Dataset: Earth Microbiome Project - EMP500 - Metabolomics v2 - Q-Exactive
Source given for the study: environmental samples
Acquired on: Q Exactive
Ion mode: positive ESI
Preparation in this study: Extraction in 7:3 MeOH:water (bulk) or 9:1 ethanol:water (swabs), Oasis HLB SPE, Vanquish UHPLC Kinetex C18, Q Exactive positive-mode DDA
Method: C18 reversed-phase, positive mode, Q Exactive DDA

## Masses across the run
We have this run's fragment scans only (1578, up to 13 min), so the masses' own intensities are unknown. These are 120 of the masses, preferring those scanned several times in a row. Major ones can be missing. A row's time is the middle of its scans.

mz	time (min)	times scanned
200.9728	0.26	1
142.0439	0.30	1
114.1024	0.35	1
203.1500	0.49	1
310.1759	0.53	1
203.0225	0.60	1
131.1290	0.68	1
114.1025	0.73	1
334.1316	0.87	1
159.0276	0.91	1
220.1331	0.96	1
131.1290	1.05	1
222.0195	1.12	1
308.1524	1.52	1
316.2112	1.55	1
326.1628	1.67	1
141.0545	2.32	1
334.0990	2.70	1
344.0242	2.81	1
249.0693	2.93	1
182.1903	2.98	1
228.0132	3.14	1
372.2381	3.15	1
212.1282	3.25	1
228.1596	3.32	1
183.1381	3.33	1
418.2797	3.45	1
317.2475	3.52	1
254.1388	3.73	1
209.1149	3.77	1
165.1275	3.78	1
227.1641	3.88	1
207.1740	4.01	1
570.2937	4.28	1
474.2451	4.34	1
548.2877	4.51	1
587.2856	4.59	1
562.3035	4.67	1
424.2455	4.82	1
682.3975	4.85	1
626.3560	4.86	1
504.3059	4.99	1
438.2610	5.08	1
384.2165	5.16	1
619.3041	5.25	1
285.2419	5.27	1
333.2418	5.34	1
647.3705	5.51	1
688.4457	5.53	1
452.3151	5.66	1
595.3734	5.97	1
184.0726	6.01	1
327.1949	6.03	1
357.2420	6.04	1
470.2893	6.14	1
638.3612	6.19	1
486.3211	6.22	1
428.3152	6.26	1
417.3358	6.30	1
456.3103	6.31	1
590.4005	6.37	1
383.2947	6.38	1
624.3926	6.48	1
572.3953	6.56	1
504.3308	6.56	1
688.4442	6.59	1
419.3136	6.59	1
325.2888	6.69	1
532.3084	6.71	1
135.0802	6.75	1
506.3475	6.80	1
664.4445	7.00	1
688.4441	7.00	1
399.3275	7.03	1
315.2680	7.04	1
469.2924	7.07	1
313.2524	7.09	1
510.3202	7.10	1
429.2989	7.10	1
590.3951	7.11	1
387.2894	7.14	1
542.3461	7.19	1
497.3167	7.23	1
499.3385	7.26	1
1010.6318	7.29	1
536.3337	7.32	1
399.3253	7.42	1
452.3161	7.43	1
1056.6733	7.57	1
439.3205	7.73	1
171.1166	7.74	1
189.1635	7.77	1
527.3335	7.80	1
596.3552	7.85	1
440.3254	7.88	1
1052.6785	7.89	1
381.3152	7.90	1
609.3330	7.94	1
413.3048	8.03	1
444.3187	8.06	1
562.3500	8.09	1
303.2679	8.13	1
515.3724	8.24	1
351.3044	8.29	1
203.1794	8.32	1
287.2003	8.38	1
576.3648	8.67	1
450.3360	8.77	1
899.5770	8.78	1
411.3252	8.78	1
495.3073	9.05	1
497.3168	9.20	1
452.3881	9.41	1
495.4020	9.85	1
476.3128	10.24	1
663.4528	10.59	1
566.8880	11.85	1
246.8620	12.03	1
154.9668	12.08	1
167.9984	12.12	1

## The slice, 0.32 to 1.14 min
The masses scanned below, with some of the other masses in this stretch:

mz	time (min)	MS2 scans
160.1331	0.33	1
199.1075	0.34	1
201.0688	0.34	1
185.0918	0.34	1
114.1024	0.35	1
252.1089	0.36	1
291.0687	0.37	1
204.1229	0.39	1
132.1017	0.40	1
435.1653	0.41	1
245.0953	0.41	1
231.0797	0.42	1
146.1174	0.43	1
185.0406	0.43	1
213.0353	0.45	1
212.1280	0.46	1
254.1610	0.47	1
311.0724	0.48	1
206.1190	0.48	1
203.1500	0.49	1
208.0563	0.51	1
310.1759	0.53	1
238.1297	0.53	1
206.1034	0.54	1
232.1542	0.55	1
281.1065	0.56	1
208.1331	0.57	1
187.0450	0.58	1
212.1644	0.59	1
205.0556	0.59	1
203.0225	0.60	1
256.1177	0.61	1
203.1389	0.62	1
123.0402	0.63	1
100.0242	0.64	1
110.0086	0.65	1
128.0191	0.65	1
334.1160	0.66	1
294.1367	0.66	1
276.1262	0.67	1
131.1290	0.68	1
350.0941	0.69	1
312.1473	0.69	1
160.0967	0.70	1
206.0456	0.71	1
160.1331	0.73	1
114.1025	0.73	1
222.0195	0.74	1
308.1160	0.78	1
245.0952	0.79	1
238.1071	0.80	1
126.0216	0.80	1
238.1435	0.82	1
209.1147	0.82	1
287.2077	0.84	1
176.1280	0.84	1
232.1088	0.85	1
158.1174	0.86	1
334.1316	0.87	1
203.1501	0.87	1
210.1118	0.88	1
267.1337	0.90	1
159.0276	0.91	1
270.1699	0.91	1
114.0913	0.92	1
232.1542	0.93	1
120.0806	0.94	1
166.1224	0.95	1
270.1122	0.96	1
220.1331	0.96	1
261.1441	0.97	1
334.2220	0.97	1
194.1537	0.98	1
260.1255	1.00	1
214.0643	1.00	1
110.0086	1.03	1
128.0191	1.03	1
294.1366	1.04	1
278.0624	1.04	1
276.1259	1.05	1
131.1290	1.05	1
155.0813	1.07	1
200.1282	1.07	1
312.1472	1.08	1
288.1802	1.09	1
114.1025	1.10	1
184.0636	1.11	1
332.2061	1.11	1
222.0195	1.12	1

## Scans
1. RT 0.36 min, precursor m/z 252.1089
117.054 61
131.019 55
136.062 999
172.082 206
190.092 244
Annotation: [M+H]+ of C10H13N5O3; best candidate, uncertain: Deoxyadenosine, Nc1ncnc2c1ncn2C1CC(O)C(CO)O1.
Ranked candidates for C10H13N5O3 [M+H]+:
  Deoxyadenosine, Nc1ncnc2c1ncn2C1CC(O)C(CO)O1 0.53
  5'-deoxyadenosine, CC1OC(n2cnc3c(N)ncnc32)C(O)C1O 0.05
  something else 0.42
Assigned peaks:
  m/z 117.054 C5H9O3+
  m/z 136.062 C5H6N5+

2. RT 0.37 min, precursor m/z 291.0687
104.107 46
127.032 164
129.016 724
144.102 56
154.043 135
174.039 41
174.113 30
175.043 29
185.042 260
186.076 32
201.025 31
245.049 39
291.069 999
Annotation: C9H16NaO9+; most likely C9H16O9 as [M+Na]+. No structure assigned.
Ranked candidates for C9H16O9 [M+Na]+:
  2-(beta-mannosyl)-glyceric acid, O=C(O)C(CO)OC1OC(CO)C(O)C(O)C1O 0.09
  beta-mannosylglycerate, O=C(OC1OC(CO)C(O)C(O)C1O)C(O)CO 0.09
  something else 0.82
Assigned peaks:
  m/z 129.016 C3H6NaO4+
  m/z 185.042 C6H10NaO5+
  m/z 291.069 precursor

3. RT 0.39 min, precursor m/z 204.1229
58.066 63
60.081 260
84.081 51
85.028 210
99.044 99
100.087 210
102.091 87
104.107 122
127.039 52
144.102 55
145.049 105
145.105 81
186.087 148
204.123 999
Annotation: Mass differences fit C3H9N to 145.049, C2H4O2 to 144.102, C6H10O4 to 58.066. Small ions: 144.102 C7H14NO2+, 104.107 C5H14NO+, 102.091 C5H12NO+, 100.087 C4H10N3+, 99.044 C5H7O2+, 85.028 C4H5O2+, 84.081 C5H10N+, 60.081 C3H10N+, 58.066 C3H8N+.

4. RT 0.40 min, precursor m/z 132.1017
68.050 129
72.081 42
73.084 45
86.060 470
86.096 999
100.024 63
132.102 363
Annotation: [M+H]+ of C6H13NO2; a weak lead is Leucine, CC(C)CC(N)C(=O)O or something close to it. Likely class: Carboxylic acids and derivatives.
Ranked candidates for C6H13NO2 [M+H]+:
  Leucine, CC(C)CC(N)C(=O)O 0.29
  Isoleucine, CCC(C)C(N)C(=O)O 0.09
  something else 0.62
Assigned peaks:
  m/z 68.050 C4H6N+
  m/z 72.081 C4H10N+ loss of C2H4O2
  m/z 86.060 C4H8NO+ loss of C2H6O
  m/z 86.096 C5H12N+ loss of CH2O2
  m/z 132.102 precursor

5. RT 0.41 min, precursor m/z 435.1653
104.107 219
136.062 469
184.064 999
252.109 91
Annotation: Small ions: 136.062 C5H6N5+, 104.107 C5H14NO+.

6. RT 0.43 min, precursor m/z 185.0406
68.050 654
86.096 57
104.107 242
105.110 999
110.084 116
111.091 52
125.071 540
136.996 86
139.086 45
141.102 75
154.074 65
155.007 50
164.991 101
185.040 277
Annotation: Unassigned.

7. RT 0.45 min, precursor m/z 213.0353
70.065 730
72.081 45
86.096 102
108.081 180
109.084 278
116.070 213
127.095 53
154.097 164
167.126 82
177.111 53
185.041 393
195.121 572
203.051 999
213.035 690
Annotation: Mass differences fit CO to 185.041.

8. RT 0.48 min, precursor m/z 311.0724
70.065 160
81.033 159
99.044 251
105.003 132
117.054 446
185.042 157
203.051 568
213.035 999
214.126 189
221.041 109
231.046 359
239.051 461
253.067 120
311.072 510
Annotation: Formula candidates: C9H15N2O10+, score 0.69. The first would be C9H14N2O10 as [M+H]+. Assuming C9H15N2O10+: assigned ions: 253.067 C7H13N2O8+, 239.051 C6H11N2O8+, 231.046 C4H11N2O9+, 221.041 C6H9N2O7+, 213.035 C4H9N2O8+, 203.051 C3H11N2O8+, 117.054 C5H9O3+, 99.044 C5H7O2+, 81.033 C5H5O+, 70.065 C4H8N+.

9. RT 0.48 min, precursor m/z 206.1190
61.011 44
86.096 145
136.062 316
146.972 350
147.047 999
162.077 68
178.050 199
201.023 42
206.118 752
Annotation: Small ions: 86.096 C5H12N+.

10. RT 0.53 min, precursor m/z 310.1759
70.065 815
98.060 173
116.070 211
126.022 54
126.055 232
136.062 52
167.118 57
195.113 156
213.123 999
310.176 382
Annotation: Likely Pro-Pro-Pro, O=C(O)C1CCCN1C(=O)C1CCCN1C(=O)C1CCCN1 or a close isomer (C15H23N3O4, [M+H]+). Likely class: Polypeptides.
Assigned peaks:
  m/z 70.065 C4H8N+
  m/z 98.060 C5H8NO+
  m/z 116.070 C5H10NO2+
  m/z 126.055 C6H8NO2+
  m/z 167.118 C9H15N2O+
  m/z 195.113 C10H15N2O2+
  m/z 213.123 C10H17N2O3+ loss of C5H7NO
  m/z 310.176 precursor

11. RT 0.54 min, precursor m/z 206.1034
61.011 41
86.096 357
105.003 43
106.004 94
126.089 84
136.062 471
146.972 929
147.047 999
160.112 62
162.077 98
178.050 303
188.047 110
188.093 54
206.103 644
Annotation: The ion is C9H12N5O+. May be an in-source fragment.

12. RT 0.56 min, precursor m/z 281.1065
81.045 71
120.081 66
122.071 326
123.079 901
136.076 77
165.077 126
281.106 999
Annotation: [M+H]+ of C12H16N4O2S; best candidate, uncertain: Cc1ncc(Cn2c(C)c(CCO)sc2=O)c(N)n1.
Ranked candidates for C12H16N4O2S [M+H]+:
  Cc1ncc(Cn2c(C)c(CCO)sc2=O)c(N)n1 0.66
  something else 0.34
Assigned peaks:
  m/z 81.045 C4H5N2+
  m/z 120.081 C8H10N+
  m/z 122.071 C6H8N3+
  m/z 123.079 C6H9N3+•
  m/z 136.076 C8H10NO+
  m/z 165.077 C7H9N4O+
  m/z 281.106 precursor

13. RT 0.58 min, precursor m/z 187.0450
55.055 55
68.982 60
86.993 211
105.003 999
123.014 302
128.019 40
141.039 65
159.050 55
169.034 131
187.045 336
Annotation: Mass differences fit H2O to 169.034.

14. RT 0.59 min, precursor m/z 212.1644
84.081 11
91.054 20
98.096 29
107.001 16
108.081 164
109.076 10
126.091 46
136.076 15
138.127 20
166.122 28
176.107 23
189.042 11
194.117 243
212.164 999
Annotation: Best ion formula, uncertain: C12H22NO2+.
Assigned peaks:
  m/z 84.081 C5H10N+
  m/z 91.054 C7H7+
  m/z 98.096 C6H12N+
  m/z 108.081 C7H10N+
  m/z 126.091 C7H12NO+ loss of C5H10O
  m/z 138.127 C9H16N+ loss of C3H6O2
  m/z 166.122 C10H16NO+ loss of C2H6O
  m/z 212.164 precursor

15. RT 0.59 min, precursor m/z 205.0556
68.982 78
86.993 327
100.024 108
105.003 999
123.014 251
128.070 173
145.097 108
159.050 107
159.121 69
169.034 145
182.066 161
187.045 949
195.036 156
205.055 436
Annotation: Mass differences fit H2O to 187.045, 2 H2O to 169.034, CH2O2 to 159.050.

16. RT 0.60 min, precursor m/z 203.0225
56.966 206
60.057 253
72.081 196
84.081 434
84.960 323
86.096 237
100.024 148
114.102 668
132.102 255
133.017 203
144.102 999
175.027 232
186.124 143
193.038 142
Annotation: Mass differences fit CO to 175.027, C6H10O4 to 56.966.

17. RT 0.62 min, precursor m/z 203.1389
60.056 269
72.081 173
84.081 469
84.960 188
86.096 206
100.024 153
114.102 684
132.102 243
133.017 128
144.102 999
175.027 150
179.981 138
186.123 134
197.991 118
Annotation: C9H19N2O3+; most likely C9H18N2O3 as [M+H]+. No structure assigned. Likely class: Carboxylic acids and derivatives.
Assigned peaks:
  m/z 72.081 C4H10N+
  m/z 84.081 C5H10N+
  m/z 86.096 C5H12N+
  m/z 132.102 C6H14NO2+ loss of C3H5NO
  m/z 144.102 C7H14NO2+ loss of C2H5NO

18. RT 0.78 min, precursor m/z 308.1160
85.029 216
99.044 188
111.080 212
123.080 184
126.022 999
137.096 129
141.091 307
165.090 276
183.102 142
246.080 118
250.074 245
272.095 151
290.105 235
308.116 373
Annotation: Best ion formula, uncertain: C12H22NO6S+.
Assigned peaks:
  m/z 85.029 C4H5O2+
  m/z 99.044 C5H7O2+
  m/z 111.080 C7H11O+
  m/z 123.080 C8H11O+
  m/z 126.022 C2H8NO3S+
  m/z 137.096 C9H13O+
  m/z 141.091 C8H13O2+
  m/z 165.090 C10H13O2+
  m/z 183.102 C10H15O3+
  m/z 246.080 C10H16NO4S+ loss of C2H6O2
  m/z 250.074 C9H16NO5S+ loss of C3H6O
  m/z 272.095 C12H18NO4S+ loss of 2 H2O
  m/z 290.105 C12H20NO5S+ loss of H2O
  m/z 308.116 precursor

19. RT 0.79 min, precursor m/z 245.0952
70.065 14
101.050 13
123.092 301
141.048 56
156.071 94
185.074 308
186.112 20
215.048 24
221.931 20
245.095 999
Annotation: Best ion formula, uncertain: C10H17N2O3S+.
Assigned peaks:
  m/z 70.065 C4H8N+
  m/z 123.092 C7H11N2+
  m/z 141.048 C6H9N2S+
  m/z 185.074 C8H13N2OS+ loss of C2H4O2
  m/z 186.112 C9H16NO3+ loss of CHNS
  m/z 215.048 C8H11N2O3S+ loss of C2H6
  m/z 245.095 precursor

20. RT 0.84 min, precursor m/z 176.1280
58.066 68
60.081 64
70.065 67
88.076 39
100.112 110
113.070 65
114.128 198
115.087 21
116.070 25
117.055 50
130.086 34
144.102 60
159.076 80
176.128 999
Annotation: The ion is C8H18NO3+.
Assigned peaks:
  m/z 58.066 C3H8N+
  m/z 60.081 C3H10N+
  m/z 70.065 C4H8N+
  m/z 88.076 C4H10NO+ loss of C4H8O2
  m/z 100.112 C6H14N+ loss of C2H4O3
  m/z 114.128 C7H16N+ loss of CH2O3
  m/z 116.070 C5H10NO2+ loss of C3H8O
  m/z 117.055 C5H9O3+ loss of C3H9N
  m/z 130.086 C6H12NO2+ loss of C2H6O
  m/z 144.102 C7H14NO2+ loss of CH4O
  m/z 176.128 precursor

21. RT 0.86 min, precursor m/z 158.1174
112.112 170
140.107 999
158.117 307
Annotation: C8H16NO2+; most likely C8H15NO2 as [M+H]+. No structure assigned.
Ranked candidates for C8H15NO2 [M+H]+:
  1-[(2S)-2-hydroxypropyl]piperidin-2-one, CC(O)CN1CCCCC1=O 0.10
  something else 0.90
Assigned peaks:
  m/z 112.112 C7H14N+ loss of CH2O2
  m/z 140.107 C8H14NO+ loss of H2O
  m/z 158.117 precursor

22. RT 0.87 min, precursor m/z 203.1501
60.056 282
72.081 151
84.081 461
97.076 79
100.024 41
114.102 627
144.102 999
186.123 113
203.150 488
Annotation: C8H19N4O2+; most likely C8H18N4O2 as [M+H]+. No structure assigned. Likely class: Carboxylic acids and derivatives.
Ranked candidates for C8H18N4O2 [M+H]+:
  N=C(N)NCCCCNCCC(=O)O (in silico) 0.11
  CC(NC(=N)NCCCCN)C(=O)O 0.07
  COCC(=O)NCCCCNC(=N)N (in silico) 0.06
  something else 0.76
Assigned peaks:
  m/z 72.081 C4H10N+
  m/z 84.081 C5H10N+
  m/z 97.076 C5H9N2+
  m/z 114.102 C5H12N3+ loss of C3H7NO2
  m/z 144.102 C7H14NO2+ loss of CH5N3
  m/z 186.123 C8H16N3O2+ loss of NH3
  m/z 203.150 precursor

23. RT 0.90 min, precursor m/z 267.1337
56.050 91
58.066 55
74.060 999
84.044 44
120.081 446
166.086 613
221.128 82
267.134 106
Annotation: [M+H]+, C13H18N2O4, c1cccc(CC(NC(=O)C(N)C(C)O)C(=O)O)c1, H-Thr-Phe-OH [level 2]. Class: Carboxylic acids and derivatives.
Assigned peaks:
  m/z 56.050 C3H6N+
  m/z 58.066 C3H8N+
  m/z 74.060 C3H8NO+
  m/z 84.044 C4H6NO+
  m/z 120.081 C8H10N+ phenylalanine immonium
  m/z 166.086 C9H12NO2+ (piece *NC(Cc1ccccc1)C(=O)O)
  m/z 221.128 C12H17N2O2+ loss of CH2O2
  m/z 267.134 precursor

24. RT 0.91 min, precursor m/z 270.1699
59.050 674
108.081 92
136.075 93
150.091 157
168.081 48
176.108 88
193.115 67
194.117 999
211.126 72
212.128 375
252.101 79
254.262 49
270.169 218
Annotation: C14H24NO4+; most likely C14H23NO4 as [M+H]+. No structure assigned.
Assigned peaks:
  m/z 59.050 C3H7O+
  m/z 108.081 C7H10N+
  m/z 136.075 C8H10NO+
  m/z 150.091 C9H12NO+
  m/z 168.081 C12H10N+
  m/z 176.108 C11H14NO+
  m/z 194.117 C11H16NO2+ loss of C3H8O2
  m/z 212.128 C11H18NO3+ loss of C3H6O
  m/z 270.169 precursor

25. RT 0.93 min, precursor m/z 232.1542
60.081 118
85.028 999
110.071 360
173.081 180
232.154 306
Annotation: C11H22NO4, seen as [M]+: CAR 4:0. Class: acylcarnitine.
Assigned peaks:
  m/z 60.081 C3H10N+
  m/z 85.028 C4H5O2+
  m/z 173.081 C8H13O4+ loss of C3H9N
  m/z 232.154 precursor

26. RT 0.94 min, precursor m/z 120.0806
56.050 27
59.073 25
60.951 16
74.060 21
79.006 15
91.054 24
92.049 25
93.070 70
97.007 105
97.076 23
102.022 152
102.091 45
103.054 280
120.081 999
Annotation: The ion is C8H10N+.
Assigned peaks:
  m/z 56.050 C3H6N+ loss of C5H4
  m/z 91.054 C7H7+ loss of CH3N
  m/z 92.049 C6H6N+ loss of C2H4
  m/z 93.070 C7H9+ loss of HCN
  m/z 103.054 C8H7+ loss of NH3
  m/z 120.081 precursor

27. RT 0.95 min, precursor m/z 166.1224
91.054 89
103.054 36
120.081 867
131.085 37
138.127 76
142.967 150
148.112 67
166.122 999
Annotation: The ion is C10H16NO+.
Assigned peaks:
  m/z 91.054 C7H7+ loss of C3H9NO
  m/z 103.054 C8H7+
  m/z 120.081 C8H10N+ loss of C2H6O
  m/z 131.085 C10H11+ loss of H2O + NH3
  m/z 138.127 C9H16N+ loss of CO
  m/z 148.112 C10H14N+ loss of H2O
  m/z 166.122 precursor

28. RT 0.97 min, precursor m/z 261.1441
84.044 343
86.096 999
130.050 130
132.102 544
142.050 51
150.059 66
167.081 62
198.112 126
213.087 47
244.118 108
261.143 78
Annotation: Level 2: gamma-Glutamylleucine | C11H20N2O5 | [M+H]+ | CC(C)CC(NC(=O)CCC(N)C(=O)O)C(=O)O Stereochemistry is not determined. Compound class: Carboxylic acids and derivatives.
Assigned peaks:
  m/z 84.044 C4H6NO+
  m/z 86.096 C5H12N+
  m/z 130.050 C5H8NO3+
  m/z 132.102 C6H14NO2+
  m/z 142.050 C6H8NO3+
  m/z 198.112 C10H16NO3+ loss of CH5NO2
  m/z 244.118 C11H18NO5+ loss of NH3
  m/z 261.143 precursor

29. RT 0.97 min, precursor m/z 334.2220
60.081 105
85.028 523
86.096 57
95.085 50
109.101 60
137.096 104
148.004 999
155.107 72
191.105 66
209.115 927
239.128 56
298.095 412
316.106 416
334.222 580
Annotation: Level 3: CAR 9:0;O2 | C16H31NO6 | [M+H]+.
Assigned peaks:
  m/z 60.081 C3H10N+
  m/z 85.028 C4H5O2+
  m/z 86.096 C5H12N+
  m/z 95.085 C7H11+
  m/z 109.101 C8H13+
  m/z 137.096 C9H13O+
  m/z 155.107 C9H15O2+
  m/z 239.128 C13H19O4+
  m/z 334.222 precursor

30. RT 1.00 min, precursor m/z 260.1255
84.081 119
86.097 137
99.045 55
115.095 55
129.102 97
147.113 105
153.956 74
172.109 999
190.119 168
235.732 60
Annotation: Best ion formula, uncertain: C13H19NNaO3+.
Assigned peaks:
  m/z 84.081 C5H10N+
  m/z 86.097 C5H12N+
  m/z 172.109 C10H15NNa+ loss of C3H4O3
  m/z 190.119 C10H17NNaO+ loss of C3H2O2

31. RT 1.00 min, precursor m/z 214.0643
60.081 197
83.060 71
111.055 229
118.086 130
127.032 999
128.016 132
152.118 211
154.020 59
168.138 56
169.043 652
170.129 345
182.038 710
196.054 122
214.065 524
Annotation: Best ion formula, uncertain: C8H12N3O2S+.
Assigned peaks:
  m/z 83.060 C4H7N2+
  m/z 111.055 C5H7N2O+
  m/z 127.032 C5H7N2S+ loss of C3H5NO2
  m/z 128.016 C5H6NOS+ loss of C3H6N2O
  m/z 169.043 C7H9N2OS+ loss of CH3NO
  m/z 182.038 C7H8N3OS+ loss of CH4O
  m/z 196.054 C8H10N3OS+ loss of H2O
  m/z 214.065 precursor

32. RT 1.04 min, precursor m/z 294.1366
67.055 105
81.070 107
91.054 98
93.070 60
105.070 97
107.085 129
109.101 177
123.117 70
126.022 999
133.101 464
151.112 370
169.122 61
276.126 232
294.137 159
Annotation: Tentatively the lipid FA 10:1;O amide of taurine (C12H23NO5S, [M+H]+).
Assigned peaks:
  m/z 67.055 C5H7+
  m/z 81.070 C6H9+
  m/z 91.054 C7H7+
  m/z 93.070 C7H9+
  m/z 105.070 C8H9+
  m/z 107.085 C8H11+
  m/z 109.101 C8H13+
  m/z 126.022 C2H8NO3S+
  m/z 151.112 C10H15O+
  m/z 169.122 C10H17O2+
  m/z 276.126 C12H22NO4S+ loss of H2O
  m/z 294.137 precursor

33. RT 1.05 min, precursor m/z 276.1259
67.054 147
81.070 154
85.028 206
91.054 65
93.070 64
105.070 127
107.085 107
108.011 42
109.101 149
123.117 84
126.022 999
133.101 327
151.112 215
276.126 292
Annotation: Comes out with scan 32, and together they fit one molecule, C12H23NO5S, as [M+H]+ there and [M+H-H2O]+ here. The ion is then C12H22NO4S+.
Assigned peaks:
  m/z 67.054 C5H7+
  m/z 81.070 C6H9+
  m/z 85.028 C4H5O2+
  m/z 91.054 C7H7+
  m/z 93.070 C7H9+
  m/z 105.070 C8H9+
  m/z 107.085 C8H11+
  m/z 108.011 C2H6NO2S+
  m/z 109.101 C8H13+
  m/z 126.022 C2H8NO3S+
  m/z 151.112 C10H15O+
  m/z 276.126 precursor

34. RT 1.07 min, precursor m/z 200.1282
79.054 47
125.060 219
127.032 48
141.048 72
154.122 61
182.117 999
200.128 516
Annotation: The ion is C10H18NO3+.
Assigned peaks:
  m/z 79.054 C6H7+
  m/z 125.060 C7H9O2+ loss of C3H9NO
  m/z 154.122 C9H16NO+ loss of CH2O2
  m/z 182.117 C10H16NO2+ loss of H2O
  m/z 200.128 precursor

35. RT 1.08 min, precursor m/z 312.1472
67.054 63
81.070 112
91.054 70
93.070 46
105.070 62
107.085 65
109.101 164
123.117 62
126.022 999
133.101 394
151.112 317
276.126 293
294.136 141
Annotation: C12H26NO6S+; most likely C12H25NO6S as [M+H]+. No structure assigned. Likely class: Fatty Acyls.
Assigned peaks:
  m/z 67.054 C5H7+
  m/z 81.070 C6H9+
  m/z 91.054 C7H7+
  m/z 93.070 C7H9+
  m/z 105.070 C8H9+
  m/z 107.085 C8H11+
  m/z 109.101 C8H13+
  m/z 126.022 C2H8NO3S+
  m/z 151.112 C10H15O+
  m/z 276.126 C12H22NO4S+ loss of 2 H2O
  m/z 294.136 C12H24NO5S+ loss of H2O

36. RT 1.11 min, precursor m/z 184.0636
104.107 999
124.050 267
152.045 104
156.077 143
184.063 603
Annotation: [M+H]+ of C5H13NO4S; a weak lead is choline sulfate, C[N+](C)(C)CCOS(=O)(=O)[O-] or something close to it. Likely class: Organic sulfuric acids and derivatives.
Ranked candidates for C5H13NO4S [M+H]+:
  choline sulfate, C[N+](C)(C)CCOS(=O)(=O)[O-] 0.47
  something else 0.53
Assigned peaks:
  m/z 104.107 C5H14NO+ loss of SO3
  m/z 184.063 precursor

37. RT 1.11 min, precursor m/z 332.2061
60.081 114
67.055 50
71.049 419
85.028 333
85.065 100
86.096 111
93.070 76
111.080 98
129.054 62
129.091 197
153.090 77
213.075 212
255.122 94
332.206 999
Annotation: Level 3: CAR 9:1;O2 | C16H29NO6 | [M+H]+.
Assigned peaks:
  m/z 60.081 C3H10N+
  m/z 67.055 C5H7+
  m/z 71.049 C4H7O+
  m/z 85.028 C4H5O2+
  m/z 85.065 C5H9O+
  m/z 86.096 C5H12N+
  m/z 93.070 C7H9+
  m/z 111.080 C7H11O+
  m/z 129.054 C6H9O3+
  m/z 129.091 C7H13O2+
  m/z 153.090 C9H13O2+
  m/z 255.122 C13H19O5+
  m/z 332.206 precursor

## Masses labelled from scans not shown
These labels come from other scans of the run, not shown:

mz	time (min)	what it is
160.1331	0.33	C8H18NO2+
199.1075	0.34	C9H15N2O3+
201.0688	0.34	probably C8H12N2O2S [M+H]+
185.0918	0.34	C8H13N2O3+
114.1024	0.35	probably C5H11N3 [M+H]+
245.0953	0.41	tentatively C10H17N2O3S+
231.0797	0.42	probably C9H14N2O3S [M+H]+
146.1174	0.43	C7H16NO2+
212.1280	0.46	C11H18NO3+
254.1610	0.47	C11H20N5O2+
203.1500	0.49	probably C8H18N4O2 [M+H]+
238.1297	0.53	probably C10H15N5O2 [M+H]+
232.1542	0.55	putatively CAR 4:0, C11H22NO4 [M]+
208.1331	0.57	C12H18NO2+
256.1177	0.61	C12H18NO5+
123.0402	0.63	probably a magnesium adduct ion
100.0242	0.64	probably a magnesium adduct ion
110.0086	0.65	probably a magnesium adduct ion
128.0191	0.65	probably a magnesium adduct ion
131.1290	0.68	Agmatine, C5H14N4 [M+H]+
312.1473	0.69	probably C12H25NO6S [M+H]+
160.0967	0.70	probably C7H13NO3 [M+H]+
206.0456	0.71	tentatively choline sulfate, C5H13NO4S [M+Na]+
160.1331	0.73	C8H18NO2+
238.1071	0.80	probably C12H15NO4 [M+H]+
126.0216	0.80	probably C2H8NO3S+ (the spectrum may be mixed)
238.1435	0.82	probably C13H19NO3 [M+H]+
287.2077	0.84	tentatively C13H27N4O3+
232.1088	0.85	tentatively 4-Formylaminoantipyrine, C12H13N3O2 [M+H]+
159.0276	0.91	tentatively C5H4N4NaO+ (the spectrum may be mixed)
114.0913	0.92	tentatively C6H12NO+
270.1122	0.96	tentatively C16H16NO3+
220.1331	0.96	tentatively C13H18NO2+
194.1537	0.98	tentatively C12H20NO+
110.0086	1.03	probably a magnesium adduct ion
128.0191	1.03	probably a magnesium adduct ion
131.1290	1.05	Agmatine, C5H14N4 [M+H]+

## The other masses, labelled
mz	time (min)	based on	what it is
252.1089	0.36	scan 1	tentatively Deoxyadenosine, C10H13N5O3 [M+H]+
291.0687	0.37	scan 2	probably C9H16O9 [M+Na]+
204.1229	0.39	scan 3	unknown
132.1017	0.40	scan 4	tentatively Leucine or an isomer, C6H13NO2 [M+H]+
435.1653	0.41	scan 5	unknown
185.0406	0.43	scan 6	unknown
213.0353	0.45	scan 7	unknown
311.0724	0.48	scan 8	unknown
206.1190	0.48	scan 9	unknown
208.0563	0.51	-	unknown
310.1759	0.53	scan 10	likely Pro-Pro-Pro or an isomer, C15H23N3O4 [M+H]+
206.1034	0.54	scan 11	probably C9H12N5O+
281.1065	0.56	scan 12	tentatively Cc1ncc(Cn2c(C)c(CCO)sc2=O)c(N)n1, C12H16N4O2S [M+H]+
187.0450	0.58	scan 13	unknown
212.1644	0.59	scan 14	tentatively C12H22NO2+
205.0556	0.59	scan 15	unknown
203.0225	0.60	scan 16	unknown
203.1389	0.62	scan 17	probably C9H18N2O3 [M+H]+
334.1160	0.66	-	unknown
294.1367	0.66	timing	probably [M+H-H2O]+ of the molecule that gives 312.1473 (C12H25NO6S)
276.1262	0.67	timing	probably [M+H-2H2O]+ of the molecule that gives 312.1473 (C12H25NO6S)
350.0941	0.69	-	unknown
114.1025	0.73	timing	probably [M+H-NH3]+ of the molecule that gives 131.1290 (Agmatine)
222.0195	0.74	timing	probably [M+K]+ of the molecule that gives 206.0456 (tentatively choline sulfate)
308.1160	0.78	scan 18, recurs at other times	tentatively C12H22NO6S+ (perhaps background, or a peak's tail)
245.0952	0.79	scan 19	tentatively C10H17N2O3S+
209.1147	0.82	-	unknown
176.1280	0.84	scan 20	C8H18NO3+
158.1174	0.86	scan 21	probably C8H15NO2 [M+H]+
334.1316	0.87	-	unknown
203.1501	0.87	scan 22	probably C8H18N4O2 [M+H]+
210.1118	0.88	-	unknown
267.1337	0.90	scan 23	putatively H-Thr-Phe-OH, C13H18N2O4 [M+H]+
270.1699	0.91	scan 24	probably C14H23NO4 [M+H]+
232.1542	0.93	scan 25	putatively CAR 4:0, C11H22NO4 [M]+
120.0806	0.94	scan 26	C8H10N+
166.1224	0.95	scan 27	C10H16NO+
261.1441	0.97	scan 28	putatively gamma-Glutamylleucine or an isomer, C11H20N2O5 [M+H]+
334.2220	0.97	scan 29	CAR 9:0;O2, C16H31NO6 [M+H]+
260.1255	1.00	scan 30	tentatively C13H19NNaO3+
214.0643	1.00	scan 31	tentatively C8H12N3O2S+
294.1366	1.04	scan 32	tentatively FA 10:1;O amide of taurine, C12H23NO5S [M+H]+
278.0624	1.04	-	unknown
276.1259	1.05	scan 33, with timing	probably [M+H-H2O]+ of the molecule that gives 294.1366 (tentatively FA 10:1;O amide of taurine)
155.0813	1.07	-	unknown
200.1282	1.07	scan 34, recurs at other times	C10H18NO3+ (perhaps background, or a peak's tail)
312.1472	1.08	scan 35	probably C12H25NO6S [M+H]+
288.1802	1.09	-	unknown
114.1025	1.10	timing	probably [M+H-NH3]+ of the molecule that gives 131.1290 (Agmatine)
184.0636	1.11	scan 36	tentatively choline sulfate or an isomer, C5H13NO4S [M+H]+
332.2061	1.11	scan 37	CAR 9:1;O2, C16H29NO6 [M+H]+
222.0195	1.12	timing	probably [M+K]+ of the molecule that gives 184.0636 (tentatively choline sulfate or an isomer)

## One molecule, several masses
- At 0.68 min, 2 masses probably come from one molecule, Agmatine (C5H14N4): 131.1290 [M+H]+ and 114.1025 [M+H-NH3]+.
- At 0.69 min, 3 masses probably come from one molecule, C12H25NO6S: 312.1473 [M+H]+, 294.1367 [M+H-H2O]+ and 276.1262 [M+H-2H2O]+.
- At 0.71 min, 2 masses probably come from one molecule, tentatively choline sulfate (C5H13NO4S): 206.0456 [M+Na]+ and 222.0195 [M+K]+.
- At 1.04 min, 2 masses probably come from one molecule, tentatively FA 10:1;O amide of taurine (C12H23NO5S): 294.1366 [M+H]+ and 276.1259 [M+H-H2O]+.
- At 1.05 min, 2 masses probably come from one molecule, Agmatine (C5H14N4): 131.1290 [M+H]+ and 114.1025 [M+H-NH3]+.
- At 1.11 min, 2 masses probably come from one molecule, tentatively choline sulfate or an isomer (C5H13NO4S): 184.0636 [M+H]+ and 222.0195 [M+K]+.